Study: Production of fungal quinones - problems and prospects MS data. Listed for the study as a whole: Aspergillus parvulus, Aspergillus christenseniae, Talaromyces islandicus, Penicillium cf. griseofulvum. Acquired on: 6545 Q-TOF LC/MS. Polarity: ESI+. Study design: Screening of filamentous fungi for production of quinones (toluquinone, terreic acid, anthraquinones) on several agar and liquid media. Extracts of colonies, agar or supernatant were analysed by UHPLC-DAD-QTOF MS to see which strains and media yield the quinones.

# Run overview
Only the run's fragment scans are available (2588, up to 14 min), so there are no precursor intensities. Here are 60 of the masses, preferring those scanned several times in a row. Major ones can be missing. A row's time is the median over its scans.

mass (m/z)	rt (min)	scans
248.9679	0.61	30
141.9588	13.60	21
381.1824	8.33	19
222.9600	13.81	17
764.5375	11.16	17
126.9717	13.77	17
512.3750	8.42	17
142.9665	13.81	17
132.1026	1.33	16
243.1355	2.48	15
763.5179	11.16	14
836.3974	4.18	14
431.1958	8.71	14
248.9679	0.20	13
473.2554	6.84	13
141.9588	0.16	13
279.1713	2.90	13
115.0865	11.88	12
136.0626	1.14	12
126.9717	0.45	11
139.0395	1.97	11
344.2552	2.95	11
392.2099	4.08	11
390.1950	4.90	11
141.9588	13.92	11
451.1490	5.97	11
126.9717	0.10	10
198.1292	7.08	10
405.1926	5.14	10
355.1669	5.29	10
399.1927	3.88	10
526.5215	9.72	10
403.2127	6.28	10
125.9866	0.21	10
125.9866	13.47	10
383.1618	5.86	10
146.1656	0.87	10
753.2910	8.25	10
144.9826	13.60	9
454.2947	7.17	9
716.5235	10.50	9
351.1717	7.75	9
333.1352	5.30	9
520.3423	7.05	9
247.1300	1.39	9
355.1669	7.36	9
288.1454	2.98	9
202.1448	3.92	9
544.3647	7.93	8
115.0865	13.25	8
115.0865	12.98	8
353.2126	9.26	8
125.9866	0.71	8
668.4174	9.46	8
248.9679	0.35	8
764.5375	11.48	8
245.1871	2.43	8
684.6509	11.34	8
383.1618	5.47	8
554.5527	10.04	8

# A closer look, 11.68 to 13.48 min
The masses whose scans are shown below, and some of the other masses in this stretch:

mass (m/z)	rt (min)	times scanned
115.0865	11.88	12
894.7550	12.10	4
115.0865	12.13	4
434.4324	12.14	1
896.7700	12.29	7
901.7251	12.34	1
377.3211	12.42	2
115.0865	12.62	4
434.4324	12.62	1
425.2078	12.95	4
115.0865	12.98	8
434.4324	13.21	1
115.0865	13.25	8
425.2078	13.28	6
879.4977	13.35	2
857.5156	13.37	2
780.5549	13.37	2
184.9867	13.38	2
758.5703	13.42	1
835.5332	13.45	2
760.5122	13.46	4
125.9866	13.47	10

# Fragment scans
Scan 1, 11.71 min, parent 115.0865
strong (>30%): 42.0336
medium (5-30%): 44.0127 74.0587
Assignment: C5H11N2O+; most likely C5H10N2O as [M+H]+. No structure assigned. A better scan would help confirm this. Confidence 0.72.
Peak formulas, by exact mass: 44.0127 CH2NO+ loss of C4H9N; 42.0336 C2H4N+ loss of C3H7NO

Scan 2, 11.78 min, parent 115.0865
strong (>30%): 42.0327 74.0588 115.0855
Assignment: Ion formula probably C5H11N2O+. A better scan would help confirm this.

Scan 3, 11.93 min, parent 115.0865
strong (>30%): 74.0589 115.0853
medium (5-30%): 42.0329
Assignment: Ion formula probably C5H11N2O+. A better scan would help confirm this. Confidence 0.74.
Peak formulas, by exact mass: 115.0853 C5H11N2O+ (precursor); 74.0589 C3H8NO+ loss of C2H3N; 42.0329 C2H4N+ loss of C3H7NO

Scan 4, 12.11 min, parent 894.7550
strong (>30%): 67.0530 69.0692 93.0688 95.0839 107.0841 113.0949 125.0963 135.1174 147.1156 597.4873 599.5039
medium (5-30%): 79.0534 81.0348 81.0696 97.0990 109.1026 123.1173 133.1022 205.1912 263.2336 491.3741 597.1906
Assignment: Composition C57H100NO6+; not identified further. Confidence 0.90. Likely class: Glycerolipids.
Peak formulas, by exact mass: 599.5039 C39H67O4+; 597.4873 C39H65O4+; 147.1156 C11H15+; 135.1174 C10H15+; 125.0963 C8H13O+; 123.1173 C9H15+; 113.0949 C7H13O+; 93.0688 C7H9+; 81.0696 C6H9+; 79.0534 C6H7+; 69.0692 C5H9+

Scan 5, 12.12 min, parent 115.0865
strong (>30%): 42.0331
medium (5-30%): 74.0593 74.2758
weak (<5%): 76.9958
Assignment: C5H11N2O+; most likely C5H10N2O as [M+H]+. No structure assigned. A better scan would help confirm this. Confidence 0.85.
Peak formulas, by exact mass: 74.0593 C3H8NO+ loss of C2H3N; 42.0331 C2H4N+ loss of C3H7NO

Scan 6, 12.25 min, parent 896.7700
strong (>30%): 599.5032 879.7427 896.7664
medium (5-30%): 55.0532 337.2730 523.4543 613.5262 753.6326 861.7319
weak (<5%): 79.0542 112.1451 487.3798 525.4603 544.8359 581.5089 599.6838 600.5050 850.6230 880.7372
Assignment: Level 3: TG 54:6 | C57H98O6 | [M+NH4]+. Only the total of carbons and double bonds is known.
Peak formulas, by exact mass: 896.7664 C57H102NO6+ (precursor); 879.7427 C57H99O6+ loss of NH3; 861.7319 C57H97O5+ loss of H2O + NH3; 599.5032 C39H67O4+; 337.2730 C21H37O3+; 55.0532 C4H7+

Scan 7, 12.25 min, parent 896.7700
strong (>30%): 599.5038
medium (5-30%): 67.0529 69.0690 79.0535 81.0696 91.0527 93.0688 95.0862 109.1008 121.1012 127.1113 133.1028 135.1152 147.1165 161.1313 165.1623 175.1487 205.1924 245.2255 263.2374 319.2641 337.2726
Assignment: triacylglycerol; TG 54:6; C57H98O6; [M+NH4]+. Sum composition; the individual chains are not resolved.
Peak formulas, by exact mass: 599.5038 C39H67O4+; 337.2726 C21H37O3+; 319.2641 C21H35O2+; 263.2374 C18H31O+; 245.2255 C18H29+; 161.1313 C12H17+; 147.1165 C11H15+; 127.1113 C8H15O+; 121.1012 C9H13+; 109.1008 C8H13+; 95.0862 C7H11+; 93.0688 C7H9+; 81.0696 C6H9+; 79.0535 C6H7+; 69.0690 C5H9+

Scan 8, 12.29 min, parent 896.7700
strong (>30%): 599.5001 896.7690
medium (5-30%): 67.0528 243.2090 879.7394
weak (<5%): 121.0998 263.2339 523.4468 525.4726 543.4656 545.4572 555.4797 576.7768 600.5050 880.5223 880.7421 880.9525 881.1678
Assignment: triacylglycerol; TG 54:6; C57H98O6; [M+NH4]+.
Peak formulas, by exact mass: 896.7690 C57H102NO6+ (precursor); 879.7394 C57H99O6+ loss of NH3; 599.5001 C39H67O4+; 523.4468 C36H59O2+; 243.2090 C18H27+

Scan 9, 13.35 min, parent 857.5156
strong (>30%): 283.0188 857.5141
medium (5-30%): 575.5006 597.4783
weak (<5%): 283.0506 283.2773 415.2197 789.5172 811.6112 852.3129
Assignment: C43H79NaO13P+; most likely C43H79O13P as [M+Na]+. No structure assigned. Confidence 0.95. Likely class: Glycerophospholipids.
Peak formulas, by exact mass: 857.5141 C43H79NaO13P+ (precursor); 283.0188 C6H13NaO9P+

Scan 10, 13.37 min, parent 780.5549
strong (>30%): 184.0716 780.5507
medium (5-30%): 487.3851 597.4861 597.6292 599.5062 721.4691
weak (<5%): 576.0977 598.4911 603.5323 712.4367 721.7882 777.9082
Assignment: Composition C42H80NNaO8P+; not identified further. Confidence 0.97. Likely class: Glycerophospholipids. This ion alone may not settle the call.
Peak formulas, by exact mass: 780.5507 C42H80NNaO8P+ (precursor)

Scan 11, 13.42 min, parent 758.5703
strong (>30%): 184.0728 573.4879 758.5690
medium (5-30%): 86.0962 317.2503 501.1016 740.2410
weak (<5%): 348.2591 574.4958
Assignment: [M+H]+ of PC 34:2, C42H80NO8P (rule-based lipid annotation).
Peak formulas, by exact mass: 758.5690 C42H81NO8P+ (precursor); 573.4879 C37H65O4+; 184.0728 C5H15NO4P+; 86.0962 C5H12N+

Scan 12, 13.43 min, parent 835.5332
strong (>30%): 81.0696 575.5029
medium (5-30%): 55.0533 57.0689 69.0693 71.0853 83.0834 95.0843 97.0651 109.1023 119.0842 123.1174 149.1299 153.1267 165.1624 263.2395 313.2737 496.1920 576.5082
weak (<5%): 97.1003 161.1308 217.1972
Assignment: Appears at about the same time as scan 9, and together they fit one molecule, C43H79O13P, as [M+Na]+ there and [M+H]+ here. A weak lead: PI 34:2, C43H79O13P, [M+H]+. This ion alone may not settle the call. Confidence 0.69.
Peak formulas, by exact mass: 575.5029 C37H67O4+; 313.2737 C19H37O3+; 165.1624 C12H21+; 153.1267 C10H17O+; 123.1174 C9H15+; 97.1003 C7H13+; 97.0651 C6H9O+; 95.0843 C7H11+; 81.0696 C6H9+; 71.0853 C5H11+; 69.0693 C5H9+; 57.0689 C4H9+; 55.0533 C4H7+

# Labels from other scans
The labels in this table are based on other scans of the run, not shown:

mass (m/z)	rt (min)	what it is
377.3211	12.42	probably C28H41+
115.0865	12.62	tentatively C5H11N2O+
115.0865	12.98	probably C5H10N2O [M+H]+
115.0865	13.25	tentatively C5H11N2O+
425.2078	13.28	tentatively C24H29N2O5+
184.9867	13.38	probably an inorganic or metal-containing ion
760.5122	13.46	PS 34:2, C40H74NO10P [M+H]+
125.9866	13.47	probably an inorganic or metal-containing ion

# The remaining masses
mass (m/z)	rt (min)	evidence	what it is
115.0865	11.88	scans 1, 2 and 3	probably C5H10N2O [M+H]+
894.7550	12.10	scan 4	C57H100NO6+
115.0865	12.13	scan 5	probably C5H10N2O [M+H]+
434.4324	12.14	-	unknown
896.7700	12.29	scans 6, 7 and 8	TG 54:6, C57H98O6 [M+NH4]+
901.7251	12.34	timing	probably [M+Na]+ of the molecule that gives 896.7700 (TG 54:6)
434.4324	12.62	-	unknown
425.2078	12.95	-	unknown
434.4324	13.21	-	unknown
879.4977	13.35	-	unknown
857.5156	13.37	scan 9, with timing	probably [M+Na]+ of the molecule that gives 835.5332 (tentatively PI 34:2)
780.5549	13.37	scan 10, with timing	probably [M+Na]+ of the molecule that gives 758.5703 (PC 34:2)
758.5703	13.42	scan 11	PC 34:2, C42H80NO8P [M+H]+
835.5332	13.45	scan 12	tentatively PI 34:2, C43H79O13P [M+H]+

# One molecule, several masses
- At 12.29 min, 2 masses probably come from one molecule, TG 54:6 (C57H98O6): 896.7700 [M+NH4]+ and 901.7251 [M+Na]+.
- At 13.42 min, 2 masses probably come from one molecule, PC 34:2 (C42H80NO8P): 758.5703 [M+H]+ and 780.5549 [M+Na]+.
- At 13.45 min, 2 masses probably come from one molecule, tentatively PI 34:2 (C43H79O13P): 835.5332 [M+H]+ and 857.5156 [M+Na]+.